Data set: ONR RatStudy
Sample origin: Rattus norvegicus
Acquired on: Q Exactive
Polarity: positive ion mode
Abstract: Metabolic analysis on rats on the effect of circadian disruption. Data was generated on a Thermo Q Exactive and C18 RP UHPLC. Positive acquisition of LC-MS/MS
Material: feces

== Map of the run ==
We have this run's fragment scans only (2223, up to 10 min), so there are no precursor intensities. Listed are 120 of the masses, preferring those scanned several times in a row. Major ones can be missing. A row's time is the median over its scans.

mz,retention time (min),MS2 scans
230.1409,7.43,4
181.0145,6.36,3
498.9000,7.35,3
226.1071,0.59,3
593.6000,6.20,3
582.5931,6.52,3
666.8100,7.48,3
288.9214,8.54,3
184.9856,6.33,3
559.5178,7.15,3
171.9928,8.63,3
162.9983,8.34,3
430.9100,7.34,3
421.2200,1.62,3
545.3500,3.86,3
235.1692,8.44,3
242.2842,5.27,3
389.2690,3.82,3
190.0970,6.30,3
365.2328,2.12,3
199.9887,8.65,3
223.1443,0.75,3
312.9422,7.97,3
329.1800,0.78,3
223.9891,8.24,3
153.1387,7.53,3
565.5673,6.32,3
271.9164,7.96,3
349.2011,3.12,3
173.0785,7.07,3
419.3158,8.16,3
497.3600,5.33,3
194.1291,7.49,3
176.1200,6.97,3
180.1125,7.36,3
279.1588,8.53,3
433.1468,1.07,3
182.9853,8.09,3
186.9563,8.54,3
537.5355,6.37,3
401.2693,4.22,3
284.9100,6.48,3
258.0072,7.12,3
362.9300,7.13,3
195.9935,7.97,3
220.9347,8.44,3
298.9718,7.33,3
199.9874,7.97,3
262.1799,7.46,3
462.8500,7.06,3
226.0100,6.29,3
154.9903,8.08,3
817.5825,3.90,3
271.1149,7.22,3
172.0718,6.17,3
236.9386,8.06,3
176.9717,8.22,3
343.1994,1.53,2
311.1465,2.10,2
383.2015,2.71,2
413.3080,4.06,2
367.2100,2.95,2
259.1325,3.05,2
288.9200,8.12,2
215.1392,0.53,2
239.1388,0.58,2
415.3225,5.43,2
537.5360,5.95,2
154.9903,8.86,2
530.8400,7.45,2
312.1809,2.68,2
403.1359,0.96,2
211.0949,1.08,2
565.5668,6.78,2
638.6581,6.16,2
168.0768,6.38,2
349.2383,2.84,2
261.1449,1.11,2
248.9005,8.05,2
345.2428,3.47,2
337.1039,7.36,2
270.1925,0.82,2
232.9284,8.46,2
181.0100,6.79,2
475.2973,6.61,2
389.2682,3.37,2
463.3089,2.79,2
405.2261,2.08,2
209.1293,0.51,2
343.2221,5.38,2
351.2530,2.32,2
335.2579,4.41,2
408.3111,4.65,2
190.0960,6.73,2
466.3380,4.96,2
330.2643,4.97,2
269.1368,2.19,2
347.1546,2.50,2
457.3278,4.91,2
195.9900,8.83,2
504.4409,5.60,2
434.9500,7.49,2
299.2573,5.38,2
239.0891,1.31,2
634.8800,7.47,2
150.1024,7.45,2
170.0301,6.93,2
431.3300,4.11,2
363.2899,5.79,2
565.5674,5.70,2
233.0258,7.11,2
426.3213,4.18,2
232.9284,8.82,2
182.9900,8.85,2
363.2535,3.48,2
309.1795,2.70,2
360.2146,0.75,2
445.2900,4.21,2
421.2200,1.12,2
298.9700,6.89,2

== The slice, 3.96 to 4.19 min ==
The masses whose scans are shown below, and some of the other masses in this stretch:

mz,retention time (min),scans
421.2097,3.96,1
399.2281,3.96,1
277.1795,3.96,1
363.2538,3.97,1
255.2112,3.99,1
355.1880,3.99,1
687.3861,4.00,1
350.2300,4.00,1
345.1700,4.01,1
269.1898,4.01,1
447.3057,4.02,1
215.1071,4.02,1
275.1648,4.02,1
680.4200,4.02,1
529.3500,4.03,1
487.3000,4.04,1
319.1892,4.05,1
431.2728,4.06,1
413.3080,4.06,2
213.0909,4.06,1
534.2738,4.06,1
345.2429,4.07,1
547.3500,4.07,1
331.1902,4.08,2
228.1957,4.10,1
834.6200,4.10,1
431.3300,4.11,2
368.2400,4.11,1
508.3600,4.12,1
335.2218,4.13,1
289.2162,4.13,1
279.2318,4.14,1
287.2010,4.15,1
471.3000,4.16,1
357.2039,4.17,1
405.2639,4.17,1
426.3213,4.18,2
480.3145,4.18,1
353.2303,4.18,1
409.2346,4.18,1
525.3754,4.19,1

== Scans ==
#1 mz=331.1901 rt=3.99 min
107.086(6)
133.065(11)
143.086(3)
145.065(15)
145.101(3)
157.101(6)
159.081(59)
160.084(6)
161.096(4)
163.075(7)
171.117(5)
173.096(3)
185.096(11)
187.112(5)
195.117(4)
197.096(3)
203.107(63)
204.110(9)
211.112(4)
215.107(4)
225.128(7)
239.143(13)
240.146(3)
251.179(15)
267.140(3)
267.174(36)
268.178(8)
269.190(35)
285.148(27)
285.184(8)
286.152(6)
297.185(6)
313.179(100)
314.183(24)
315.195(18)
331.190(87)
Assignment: Ion formula C20H27O4+; adduct and structure open. Class: Prenol lipids.
Peak assignments:
  m/z 107.086 C8H11+
  m/z 133.065 C9H9O+ (loss of C11H18O3)
  m/z 145.065 C10H9O+ (loss of C10H18O3)
  m/z 157.101 C12H13+ (loss of C8H14O4)
  m/z 159.081 C11H11O+ (loss of C9H16O3)
  m/z 161.096 C11H13O+ (loss of C9H14O3)
  m/z 163.075 C10H11O2+ (loss of C10H16O2)
  m/z 171.117 C13H15+ (loss of C7H12O4)
  m/z 185.096 C13H13O+ (loss of C7H14O3)
  m/z 187.112 C13H15O+ (loss of C7H12O3)
  m/z 195.117 C15H15+ (loss of C5H12O4)
  m/z 203.107 C13H15O2+ (loss of C7H12O2)
  m/z 211.112 C15H15O+ (loss of C5H12O3)
  m/z 225.128 C16H17O+ (loss of C4H10O3)
  m/z 239.143 C17H19O+ (loss of C3H8O3)
  m/z 251.179 C19H23+ (loss of CH4O4)
  m/z 267.174 C19H23O+ (loss of CH2O2 + H2O)
  m/z 269.190 C19H25O+ (loss of CH2O3)
  m/z 285.148 C18H21O3+ (loss of C2H6O)
  m/z 285.184 C19H25O2+ (loss of CH2O2)
  m/z 313.179 C20H25O3+ (loss of H2O)
  m/z 331.190 C20H27O4+ precursor

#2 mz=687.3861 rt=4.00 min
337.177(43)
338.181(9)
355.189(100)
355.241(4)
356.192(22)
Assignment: Ion formula C40H56NaO8+; adduct and structure open.
Peak assignments:
  m/z 337.177 C20H26NaO3+

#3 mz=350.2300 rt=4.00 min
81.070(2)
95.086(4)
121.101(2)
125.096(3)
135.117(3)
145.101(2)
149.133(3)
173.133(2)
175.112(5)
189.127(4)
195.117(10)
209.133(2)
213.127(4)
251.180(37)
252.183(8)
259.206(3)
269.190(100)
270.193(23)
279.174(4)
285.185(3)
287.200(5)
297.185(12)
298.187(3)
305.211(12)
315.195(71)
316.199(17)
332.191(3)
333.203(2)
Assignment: Tentatively CC(C)(O)c1ccc2c(c1)C(O)CC1C(C)(C(=O)O)CCCC21C or a related isomer (C20H28O4, [M+NH4]+).
Structure candidates for C20H28O4 [M+NH4]+, most likely first:
  CC(C)(O)c1ccc2c(c1)C(O)CC1C(C)(C(=O)O)CCCC21C, p=0.28
  CC(CO)c1ccc2c(c1)C(O)CC1C(C)(C(=O)O)CCCC21C, p=0.12
  1beta,7beta-Dihydroxydehydroabietic acid, CC(C)c1ccc2c(c1)C(O)CC1C(C)(C(=O)O)CCC(O)C21C, p=0.05
  CC(C)(O)c1ccc2c(c1)CCC1C(C)(C(=O)O)CCC(O)C21C, p=0.03
  CC(O)(CO)c1ccc2c(c1)CCC1C(C)(C(=O)O)CCCC21C, p=0.03
  not listed, p=0.49
Peak assignments:
  m/z 175.112 C12H15O+ (loss of C8H17NO3)
  m/z 251.180 C19H23+
  m/z 269.190 C19H25O+
  m/z 287.200 C19H27O2+ (loss of CH5NO2)
  m/z 297.185 C20H25O2+ (loss of 2 H2O + NH3)
  m/z 305.211 C19H29O3+ (loss of CH3NO)
  m/z 315.195 C20H27O3+ (loss of H2O + NH3)

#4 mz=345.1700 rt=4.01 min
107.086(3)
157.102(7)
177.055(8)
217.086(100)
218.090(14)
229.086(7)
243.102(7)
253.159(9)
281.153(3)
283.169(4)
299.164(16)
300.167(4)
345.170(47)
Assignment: Likely formula C20H24O5 ([M+H]+, ion C20H25O5+). Class: Prenol lipids.
Structure candidates for C20H24O5 [M+H]+, most likely first:
  CC(C(=O)O)c1ccc2c(c1)C(=O)CC1C(C)(C(=O)O)CCCC21C (in silico), p=0.19
  CC1(C(=O)O)CCCC2(C)C3=C(CCC12)C(=O)C1=C(CC3)C(=O)OC1, p=0.05
  not listed, p=0.76
Peak assignments:
  m/z 157.102 C12H13+ (loss of C8H12O5)
  m/z 177.055 C10H9O3+ (loss of C10H16O2)
  m/z 217.086 C13H13O3+ (loss of C7H12O2)
  m/z 229.086 C14H13O3+ (loss of C6H12O2)
  m/z 243.102 C15H15O3+ (loss of C5H10O2)
  m/z 253.159 C18H21O+ (loss of C2H4O4)
  m/z 283.169 C19H23O2+ (loss of CH2O3)
  m/z 299.164 C19H23O3+ (loss of CH2O2)
  m/z 345.170 C20H25O5+ precursor

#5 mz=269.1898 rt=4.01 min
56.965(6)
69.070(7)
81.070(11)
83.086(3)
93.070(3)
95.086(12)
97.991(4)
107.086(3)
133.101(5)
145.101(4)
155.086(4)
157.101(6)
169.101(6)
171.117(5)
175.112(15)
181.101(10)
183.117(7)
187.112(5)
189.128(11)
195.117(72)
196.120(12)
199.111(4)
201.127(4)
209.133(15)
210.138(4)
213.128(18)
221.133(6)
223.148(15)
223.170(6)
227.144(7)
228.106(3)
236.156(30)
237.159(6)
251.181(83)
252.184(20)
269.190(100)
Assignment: Ion formula C19H25O+; adduct and structure open.
Peak assignments:
  m/z 69.070 C5H9+
  m/z 81.070 C6H9+ (loss of C13H16O)
  m/z 93.070 C7H9+ (loss of C12H16O)
  m/z 95.086 C7H11+ (loss of C12H14O)
  m/z 133.101 C10H13+ (loss of C9H12O)
  m/z 145.101 C11H13+ (loss of C8H12O)
  m/z 155.086 C12H11+ (loss of C7H14O)
  m/z 157.101 C12H13+ (loss of C7H12O)
  m/z 169.101 C13H13+ (loss of C6H12O)
  m/z 171.117 C13H15+ (loss of C6H10O)
  m/z 175.112 C12H15O+ (loss of C7H10)
  m/z 181.101 C14H13+ (loss of C5H12O)
  m/z 183.117 C14H15+ (loss of C5H10O)
  m/z 187.112 C13H15O+ (loss of C6H10)
  m/z 189.128 C13H17O+ (loss of C6H8)
  m/z 195.117 C15H15+ (loss of C4H10O)
  m/z 199.111 C14H15O+ (loss of C5H10)
  m/z 201.127 C14H17O+ (loss of C5H8)
  m/z 209.133 C16H17+ (loss of C3H8O)
  m/z 213.128 C15H17O+ (loss of C4H8)
  m/z 221.133 C17H17+
  m/z 223.148 C17H19+ (loss of C2H6O)
  m/z 227.144 C16H19O+ (loss of C3H6)
  m/z 236.156 C18H20+•
  m/z 251.181 C19H23+ (loss of H2O)
  m/z 269.190 C19H25O+ precursor

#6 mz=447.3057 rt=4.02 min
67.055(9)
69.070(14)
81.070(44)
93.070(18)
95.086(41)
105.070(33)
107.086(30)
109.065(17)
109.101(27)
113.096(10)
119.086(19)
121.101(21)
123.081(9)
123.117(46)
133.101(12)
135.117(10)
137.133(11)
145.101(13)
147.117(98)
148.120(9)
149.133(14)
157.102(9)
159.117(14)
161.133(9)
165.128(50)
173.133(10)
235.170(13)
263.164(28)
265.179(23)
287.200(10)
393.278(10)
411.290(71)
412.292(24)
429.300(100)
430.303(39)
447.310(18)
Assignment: By mass alone: 173.133 C13H17+, 161.133 C12H17+, 159.117 C12H15+, 157.102 C12H13+, 149.133 C11H17+, 147.117 C11H15+, 145.101 C11H13+, 137.133 C10H17+, 135.117 C10H15+, 133.101 C10H13+, 123.117 C9H15+, 123.081 C8H11O+, 121.101 C9H13+, 119.086 C9H11+, 109.101 C8H13+, 107.086 C8H11+, 105.070 C8H9+, 95.086 C7H11+, 93.070 C7H9+, 81.070 C6H9+, 69.070 C5H9+, 67.055 C5H7+. No formula scored well. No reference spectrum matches.

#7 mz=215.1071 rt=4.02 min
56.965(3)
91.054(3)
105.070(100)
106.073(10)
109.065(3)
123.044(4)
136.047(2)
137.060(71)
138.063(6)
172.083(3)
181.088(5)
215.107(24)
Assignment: Tentatively Dihydropinosylvin, Oc1cc(O)cc(CCc2ccccc2)c1 or a related isomer (C14H14O2, [M+H]+). Class: Stilbenes.
Peak assignments:
  m/z 105.070 C8H9+ (loss of C6H6O2)
  m/z 137.060 C8H9O2+ (loss of C6H6)
  m/z 215.107 C14H15O2+ precursor

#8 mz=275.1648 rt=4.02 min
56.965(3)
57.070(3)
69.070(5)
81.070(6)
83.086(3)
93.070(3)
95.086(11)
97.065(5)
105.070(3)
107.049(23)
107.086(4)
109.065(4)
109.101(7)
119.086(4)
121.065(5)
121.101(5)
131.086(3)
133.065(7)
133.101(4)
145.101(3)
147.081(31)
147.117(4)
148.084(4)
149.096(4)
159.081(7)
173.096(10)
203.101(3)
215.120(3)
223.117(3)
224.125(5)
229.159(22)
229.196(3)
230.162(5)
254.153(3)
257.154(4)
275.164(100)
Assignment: Ion formula C17H23O3+; adduct and structure open.
Peak assignments:
  m/z 57.070 C4H9+
  m/z 69.070 C5H9+
  m/z 81.070 C6H9+ (loss of C11H14O3)
  m/z 83.086 C6H11+ (loss of C11H12O3)
  m/z 93.070 C7H9+ (loss of C10H14O3)
  m/z 95.086 C7H11+ (loss of C10H12O3)
  m/z 97.065 C6H9O+ (loss of C11H14O2)
  m/z 105.070 C8H9+ (loss of C9H14O3)
  m/z 107.049 C7H7O+ (loss of C10H16O2)
  m/z 107.086 C8H11+ (loss of C9H12O3)
  m/z 109.065 C7H9O+ (loss of C10H14O2)
  m/z 109.101 C8H13+ (loss of C9H10O3)
  m/z 119.086 C9H11+ (loss of C8H12O3)
  m/z 121.065 C8H9O+ (loss of C9H14O2)
  m/z 121.101 C9H13+ (loss of C8H10O3)
  m/z 131.086 C10H11+ (loss of C7H12O3)
  m/z 133.065 C9H9O+ (loss of C8H14O2)
  m/z 133.101 C10H13+ (loss of C7H10O3)
  m/z 145.101 C11H13+ (loss of C6H10O3)
  m/z 147.081 C10H11O+ (loss of C7H12O2)
  m/z 147.117 C11H15+ (loss of C6H8O3)
  m/z 149.096 C10H13O+ (loss of C7H10O2)
  m/z 159.081 C11H11O+ (loss of C6H12O2)
  m/z 173.096 C12H13O+ (loss of C5H10O2)
  m/z 229.159 C16H21O+ (loss of CH2O2)
  m/z 257.154 C17H21O2+ (loss of H2O)
  m/z 275.164 C17H23O3+ precursor

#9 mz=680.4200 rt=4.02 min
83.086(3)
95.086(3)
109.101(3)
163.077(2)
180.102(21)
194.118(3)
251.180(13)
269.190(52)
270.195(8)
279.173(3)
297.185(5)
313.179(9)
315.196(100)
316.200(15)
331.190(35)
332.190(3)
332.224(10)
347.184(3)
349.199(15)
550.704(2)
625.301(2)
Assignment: Tentative composition C40H58NO8+.
Peak assignments:
  m/z 180.102 C10H14NO2+
  m/z 251.180 C19H23+
  m/z 269.190 C19H25O+
  m/z 297.185 C20H25O2+
  m/z 313.179 C20H25O3+
  m/z 315.196 C20H27O3+
  m/z 331.190 C20H27O4+
  m/z 332.224 C20H30NO3+

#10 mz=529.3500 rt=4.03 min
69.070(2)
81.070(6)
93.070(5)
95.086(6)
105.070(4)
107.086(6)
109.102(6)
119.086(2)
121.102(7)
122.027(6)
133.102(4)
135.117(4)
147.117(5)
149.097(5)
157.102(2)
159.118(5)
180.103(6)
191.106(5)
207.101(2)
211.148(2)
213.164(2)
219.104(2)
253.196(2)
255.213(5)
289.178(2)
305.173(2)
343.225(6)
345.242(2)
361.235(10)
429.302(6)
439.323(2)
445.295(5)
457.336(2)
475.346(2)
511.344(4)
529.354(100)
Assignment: Likely formula C30H50O6 ([M+Na]+, ion C30H50NaO6+). This scan alone may not settle the call.
Peak assignments:
  m/z 69.070 C5H9+
  m/z 81.070 C6H9+
  m/z 93.070 C7H9+
  m/z 95.086 C7H11+
  m/z 105.070 C8H9+
  m/z 107.086 C8H11+
  m/z 109.102 C8H13+
  m/z 119.086 C9H11+
  m/z 121.102 C9H13+
  m/z 133.102 C10H13+
  m/z 135.117 C10H15+
  m/z 147.117 C11H15+
  m/z 149.097 C10H13O+
  m/z 157.102 C12H13+
  m/z 159.118 C12H15+
  m/z 191.106 C12H15O2+
  m/z 211.148 C16H19+
  m/z 213.164 C16H21+
  m/z 253.196 C19H25+
  m/z 361.235 C20H34NaO4+ (loss of C10H16O2)
  m/z 429.302 C27H41O4+
  m/z 439.323 C29H43O3+
  m/z 529.354 C30H50NaO6+ precursor

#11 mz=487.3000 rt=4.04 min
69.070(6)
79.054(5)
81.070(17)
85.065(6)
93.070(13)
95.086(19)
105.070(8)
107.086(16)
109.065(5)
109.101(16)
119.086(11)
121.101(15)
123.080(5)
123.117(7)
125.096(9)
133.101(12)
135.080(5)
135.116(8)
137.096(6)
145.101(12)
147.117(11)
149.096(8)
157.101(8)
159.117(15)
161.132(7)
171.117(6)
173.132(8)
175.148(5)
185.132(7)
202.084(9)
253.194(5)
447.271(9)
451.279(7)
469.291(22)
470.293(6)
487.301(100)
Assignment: Likely formula C27H44O6 ([M+Na]+, ion C27H44NaO6+). This scan alone may not settle the call.
Structure candidates for C27H44O6 [M+Na]+, most likely first:
  Ecdysone, CC(C(O)CCC(C)(C)O)C1CCC2(O)C3=CC(=O)C4CC(O)C(O)CC4(C)C3CCC12C, p=0.11
  CC(C)(O)CCC(O)C(C)(O)C1CCC2C3=CC(=O)C4CC(O)C(O)CC4(C)C3CCC21C, p=0.08
  Ponasterone A, CC(C)CCC(O)C(C)(O)C1CCC2(O)C3=CC(=O)C4CC(O)C(O)CC4(C)C3CCC12C, p=0.04
  Alliogenin, CC1CCC2(OC1)OC1CC3C4CC(O)C5(O)CC(O)C(O)CC5(C)C4CCC3(C)C1C2C, p=0.03
  not listed, p=0.74
Peak assignments:
  m/z 69.070 C5H9+
  m/z 79.054 C6H7+
  m/z 81.070 C6H9+
  m/z 85.065 C5H9O+
  m/z 93.070 C7H9+
  m/z 95.086 C7H11+
  m/z 105.070 C8H9+
  m/z 107.086 C8H11+
  m/z 109.065 C7H9O+
  m/z 109.101 C8H13+
  m/z 119.086 C9H11+
  m/z 121.101 C9H13+
  m/z 123.080 C8H11O+
  m/z 123.117 C9H15+
  m/z 125.096 C8H13O+
  m/z 133.101 C10H13+
  m/z 135.080 C9H11O+
  m/z 135.116 C10H15+
  m/z 137.096 C9H13O+
  m/z 145.101 C11H13+
  m/z 147.117 C11H15+
  m/z 149.096 C10H13O+
  m/z 157.101 C12H13+
  m/z 159.117 C12H15+
  m/z 161.132 C12H17+
  m/z 171.117 C13H15+
  m/z 173.132 C13H17+
  m/z 175.148 C13H19+
  m/z 185.132 C14H17+
  m/z 447.271 C24H40NaO6+ (loss of C3H4)
  m/z 469.291 C27H42NaO5+ (loss of H2O)
  m/z 487.301 C27H44NaO6+ precursor

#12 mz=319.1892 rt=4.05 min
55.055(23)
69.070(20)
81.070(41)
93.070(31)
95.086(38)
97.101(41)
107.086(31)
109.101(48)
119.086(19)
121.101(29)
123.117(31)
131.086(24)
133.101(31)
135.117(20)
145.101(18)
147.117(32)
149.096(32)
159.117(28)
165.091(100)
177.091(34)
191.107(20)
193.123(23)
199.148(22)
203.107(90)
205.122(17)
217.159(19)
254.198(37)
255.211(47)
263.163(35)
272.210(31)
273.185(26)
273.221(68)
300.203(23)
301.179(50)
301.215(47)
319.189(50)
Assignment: Ion formula C19H27O4+; adduct and structure open.
Peak assignments:
  m/z 55.055 C4H7+
  m/z 69.070 C5H9+
  m/z 81.070 C6H9+
  m/z 93.070 C7H9+
  m/z 95.086 C7H11+
  m/z 97.101 C7H13+
  m/z 107.086 C8H11+
  m/z 109.101 C8H13+
  m/z 119.086 C9H11+
  m/z 121.101 C9H13+ (loss of C10H14O4)
  m/z 123.117 C9H15+ (loss of C10H12O4)
  m/z 131.086 C10H11+ (loss of C9H16O4)
  m/z 133.101 C10H13+ (loss of C9H14O4)
  m/z 135.117 C10H15+ (loss of C9H12O4)
  m/z 145.101 C11H13+ (loss of C8H14O4)
  m/z 147.117 C11H15+ (loss of C8H12O4)
  m/z 149.096 C10H13O+ (loss of C9H14O3)
  m/z 159.117 C12H15+ (loss of C7H12O4)
  m/z 165.091 C10H13O2+ (loss of C9H14O2)
  m/z 177.091 C11H13O2+ (loss of C8H14O2)
  m/z 191.107 C12H15O2+ (loss of C7H12O2)
  m/z 193.123 C12H17O2+ (loss of C7H10O2)
  m/z 199.148 C15H19+ (loss of C4H8O4)
  m/z 203.107 C13H15O2+ (loss of C6H12O2)
  m/z 205.122 C13H17O2+ (loss of C6H10O2)
  m/z 217.159 C15H21O+ (loss of C4H6O3)
  m/z 263.163 C16H23O3+ (loss of C3H4O)
  m/z 273.185 C18H25O2+ (loss of CH2O2)
  m/z 301.179 C19H25O3+ (loss of H2O)
  m/z 319.189 C19H27O4+ precursor

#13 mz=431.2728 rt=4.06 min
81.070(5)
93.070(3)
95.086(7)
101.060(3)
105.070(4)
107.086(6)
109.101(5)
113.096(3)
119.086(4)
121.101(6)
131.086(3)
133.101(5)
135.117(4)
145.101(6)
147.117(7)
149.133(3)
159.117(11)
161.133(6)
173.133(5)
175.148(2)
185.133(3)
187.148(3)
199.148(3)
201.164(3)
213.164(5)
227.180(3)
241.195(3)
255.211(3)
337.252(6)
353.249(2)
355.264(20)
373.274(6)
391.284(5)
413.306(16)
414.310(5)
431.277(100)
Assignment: By mass alone: 173.133 C13H17+, 161.133 C12H17+, 159.117 C12H15+, 149.133 C11H17+, 147.117 C11H15+, 145.101 C11H13+, 135.117 C10H15+, 133.101 C10H13+, 131.086 C10H11+, 121.101 C9H13+, 119.086 C9H11+, 109.101 C8H13+, 107.086 C8H11+, 105.070 C8H9+, 95.086 C7H11+, 93.070 C7H9+, 81.070 C6H9+. No formula scored well. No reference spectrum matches.

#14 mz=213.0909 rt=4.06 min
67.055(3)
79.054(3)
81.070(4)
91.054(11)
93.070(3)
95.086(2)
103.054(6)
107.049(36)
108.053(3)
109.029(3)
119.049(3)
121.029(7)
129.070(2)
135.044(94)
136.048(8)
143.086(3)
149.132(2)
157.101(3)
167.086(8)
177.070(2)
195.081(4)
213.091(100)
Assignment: Ion formula C14H13O2+; adduct and structure open. Class: Stilbenes.
Peak assignments:
  m/z 81.070 C6H9+ (loss of C8H4O2)
  m/z 91.054 C7H7+ (loss of C7H6O2)
  m/z 103.054 C8H7+ (loss of C6H6O2)
  m/z 107.049 C7H7O+ (loss of C7H6O)
  m/z 121.029 C7H5O2+ (loss of C7H8)
  m/z 135.044 C8H7O2+ (loss of C6H6)
  m/z 167.086 C13H11+ (loss of CH2O2)
  m/z 195.081 C14H11O+ (loss of H2O)
  m/z 213.091 C14H13O2+ precursor

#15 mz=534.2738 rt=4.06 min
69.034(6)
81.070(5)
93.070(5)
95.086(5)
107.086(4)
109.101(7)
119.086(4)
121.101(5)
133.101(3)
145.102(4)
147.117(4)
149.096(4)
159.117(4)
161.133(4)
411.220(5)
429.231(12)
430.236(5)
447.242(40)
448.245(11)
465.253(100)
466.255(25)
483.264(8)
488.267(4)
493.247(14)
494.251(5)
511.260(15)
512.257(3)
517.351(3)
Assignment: By mass alone: 121.101 C9H13+, 109.101 C8H13+, 95.086 C7H11+, 81.070 C6H9+. Tentative formulas, best first: C25H44NO9S+, score 0.26. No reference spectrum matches.

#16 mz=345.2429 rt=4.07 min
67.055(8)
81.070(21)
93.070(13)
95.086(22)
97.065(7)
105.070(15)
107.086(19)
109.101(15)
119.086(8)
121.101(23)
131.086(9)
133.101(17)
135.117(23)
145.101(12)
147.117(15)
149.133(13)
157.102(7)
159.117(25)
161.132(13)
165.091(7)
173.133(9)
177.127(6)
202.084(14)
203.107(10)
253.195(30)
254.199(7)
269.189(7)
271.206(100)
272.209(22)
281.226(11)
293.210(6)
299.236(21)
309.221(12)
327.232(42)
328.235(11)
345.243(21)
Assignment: Ion formula C22H33O3+; adduct and structure open.
Peak assignments:
  m/z 67.055 C5H7+
  m/z 81.070 C6H9+
  m/z 93.070 C7H9+
  m/z 95.086 C7H11+
  m/z 97.065 C6H9O+
  m/z 105.070 C8H9+
  m/z 107.086 C8H11+
  m/z 109.101 C8H13+
  m/z 119.086 C9H11+
  m/z 121.101 C9H13+
  m/z 131.086 C10H11+
  m/z 133.101 C10H13+
  m/z 135.117 C10H15+
  m/z 145.101 C11H13+
  m/z 147.117 C11H15+ (loss of C11H18O3)
  m/z 149.133 C11H17+ (loss of C11H16O3)
  m/z 157.102 C12H13+ (loss of C10H20O3)
  m/z 159.117 C12H15+ (loss of C10H18O3)
  m/z 161.132 C12H17+ (loss of C10H16O3)
  m/z 165.091 C10H13O2+ (loss of C12H20O)
  m/z 173.133 C13H17+ (loss of C9H16O3)
  m/z 177.127 C12H17O+ (loss of C10H16O2)
  m/z 203.107 C13H15O2+ (loss of C9H18O)
  m/z 253.195 C19H25+ (loss of C3H8O3)
  m/z 269.189 C19H25O+ (loss of C3H8O2)
  m/z 271.206 C19H27O+ (loss of C3H6O2)
  m/z 281.226 C21H29+ (loss of CH2O2 + H2O)
  m/z 293.210 C18H29O3+ (loss of C4H4)
  m/z 299.236 C21H31O+ (loss of CH2O2)
  m/z 309.221 C22H29O+ (loss of 2 H2O)
  m/z 327.232 C22H31O2+ (loss of H2O)
  m/z 345.243 C22H33O3+ precursor

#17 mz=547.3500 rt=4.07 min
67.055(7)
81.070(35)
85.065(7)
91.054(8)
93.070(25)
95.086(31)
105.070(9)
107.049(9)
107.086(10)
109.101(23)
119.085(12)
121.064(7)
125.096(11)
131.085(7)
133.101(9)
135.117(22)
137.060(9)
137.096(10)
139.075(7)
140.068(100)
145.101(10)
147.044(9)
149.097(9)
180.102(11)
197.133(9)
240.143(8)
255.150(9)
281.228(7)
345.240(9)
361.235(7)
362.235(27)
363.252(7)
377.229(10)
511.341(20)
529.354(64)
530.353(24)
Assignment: By mass alone: 149.097 C10H13O+, 145.101 C11H13+, 135.117 C10H15+, 133.101 C10H13+, 131.085 C10H11+, 119.085 C9H11+, 109.101 C8H13+, 107.086 C8H11+, 105.070 C8H9+, 95.086 C7H11+, 93.070 C7H9+, 91.054 C7H7+, 81.070 C6H9+, 67.055 C5H7+. No formula scored well. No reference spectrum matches.

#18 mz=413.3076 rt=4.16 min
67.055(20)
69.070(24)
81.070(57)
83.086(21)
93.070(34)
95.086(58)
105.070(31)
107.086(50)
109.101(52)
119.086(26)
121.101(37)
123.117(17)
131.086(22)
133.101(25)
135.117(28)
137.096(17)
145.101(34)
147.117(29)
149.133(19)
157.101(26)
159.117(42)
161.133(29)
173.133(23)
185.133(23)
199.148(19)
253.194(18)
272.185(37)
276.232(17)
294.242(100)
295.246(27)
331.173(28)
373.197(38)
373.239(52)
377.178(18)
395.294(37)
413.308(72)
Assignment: Ion formula C27H41O3+; adduct and structure open.
Structure candidates, most likely first:
  Calcipotriol, C=C1C(=CC=C2CCCC3(C)C2CCC3C(C)C=CC(O)C2CC2)CC(O)CC1O as [M+H]+, p=0.06
  CC(CCC(O)C(C)C(=O)O)C1CCC2C3C(O)C=C4CC(O)CCC4(C)C3CCC12C as [M+H-2H2O]+, p=0.05
  CC(CCCC(C)(O)C(=O)O)C1CCC2C3C(O)C=C4CC(O)CCC4(C)C3CCC12C as [M+H-2H2O]+, p=0.04
  CC(CCC(O)(O)C(C)C(=O)O)C1CCC2C3CC=C4CC(O)CCC4(C)C3CCC12C as [M+H-2H2O]+, p=0.03
  not listed, p=0.82
Peak assignments:
  m/z 67.055 C5H7+
  m/z 69.070 C5H9+
  m/z 81.070 C6H9+
  m/z 83.086 C6H11+
  m/z 93.070 C7H9+
  m/z 95.086 C7H11+
  m/z 105.070 C8H9+
  m/z 107.086 C8H11+
  m/z 109.101 C8H13+
  m/z 119.086 C9H11+
  m/z 121.101 C9H13+
  m/z 123.117 C9H15+
  m/z 131.086 C10H11+
  m/z 133.101 C10H13+
  m/z 135.117 C10H15+
  m/z 137.096 C9H13O+
  m/z 145.101 C11H13+
  m/z 147.117 C11H15+
  m/z 149.133 C11H17+
  m/z 157.101 C12H13+
  m/z 159.117 C12H15+
  m/z 161.133 C12H17+
  m/z 173.133 C13H17+
  m/z 185.133 C14H17+
  m/z 199.148 C15H19+
  m/z 253.194 C19H25+ (loss of C8H16O3)
  m/z 395.294 C27H39O2+ (loss of H2O)
  m/z 413.308 C27H41O3+ precursor

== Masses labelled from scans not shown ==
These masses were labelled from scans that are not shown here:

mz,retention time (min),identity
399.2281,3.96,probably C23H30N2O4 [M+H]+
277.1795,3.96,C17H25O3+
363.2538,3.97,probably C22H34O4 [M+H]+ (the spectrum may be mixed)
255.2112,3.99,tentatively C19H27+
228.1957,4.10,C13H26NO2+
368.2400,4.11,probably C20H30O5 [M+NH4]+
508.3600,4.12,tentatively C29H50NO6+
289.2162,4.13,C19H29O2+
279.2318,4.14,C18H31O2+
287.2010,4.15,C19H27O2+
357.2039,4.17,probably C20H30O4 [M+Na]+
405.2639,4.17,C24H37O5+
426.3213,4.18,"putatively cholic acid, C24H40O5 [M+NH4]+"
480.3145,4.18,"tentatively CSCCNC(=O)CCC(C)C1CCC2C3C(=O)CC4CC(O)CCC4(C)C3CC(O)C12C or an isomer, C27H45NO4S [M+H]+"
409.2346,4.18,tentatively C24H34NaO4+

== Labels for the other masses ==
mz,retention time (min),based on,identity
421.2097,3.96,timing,probably [M+Na]+ of the molecule that gives 399.2281 (C23H30N2O4)
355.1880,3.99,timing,probably [M+Na]+ of the molecule that gives 350.2300 (C20H28O4)
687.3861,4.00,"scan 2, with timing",probably [2M+Na]+ of the molecule that gives 350.2300 (C20H28O4)
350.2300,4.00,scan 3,"tentatively CC(C)(O)c1ccc2c(c1)C(O)CC1C(C)(C(=O)O)CCCC21C or an isomer, C20H28O4 [M+NH4]+"
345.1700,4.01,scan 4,probably C20H24O5 [M+H]+
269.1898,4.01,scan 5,C19H25O+
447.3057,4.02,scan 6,unknown
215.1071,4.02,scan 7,"tentatively Dihydropinosylvin or an isomer, C14H14O2 [M+H]+"
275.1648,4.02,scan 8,C17H23O3+
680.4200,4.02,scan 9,tentatively C40H58NO8+
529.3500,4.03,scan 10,probably C30H50O6 [M+Na]+
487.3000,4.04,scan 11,probably C27H44O6 [M+Na]+
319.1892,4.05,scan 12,C19H27O4+
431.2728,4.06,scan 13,unknown
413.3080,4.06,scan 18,C27H41O3+
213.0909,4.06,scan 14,C14H13O2+
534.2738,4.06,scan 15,unknown
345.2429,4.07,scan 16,C22H33O3+
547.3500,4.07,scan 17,unknown
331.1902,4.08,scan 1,C20H27O4+
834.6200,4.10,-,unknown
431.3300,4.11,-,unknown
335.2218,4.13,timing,probably [M+H]+ of the molecule that gives 357.2039 (C20H30O4)
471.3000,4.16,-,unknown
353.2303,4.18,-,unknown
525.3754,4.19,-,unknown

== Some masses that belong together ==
- At 3.96 min, 2 masses probably come from one molecule, C23H30N2O4: 399.2281 [M+H]+ and 421.2097 [M+Na]+.
- At 4.00 min, 3 masses probably come from one molecule, tentatively CC(C)(O)c1ccc2c(c1)C(O)CC1C(C)(C(=O)O)CCCC21C or an isomer (C20H28O4): 350.2300 [M+NH4]+, 355.1880 [M+Na]+ and 687.3861 [2M+Na]+.
- At 4.17 min, 2 masses probably come from one molecule, C20H30O4: 357.2039 [M+Na]+ and 335.2218 [M+H]+.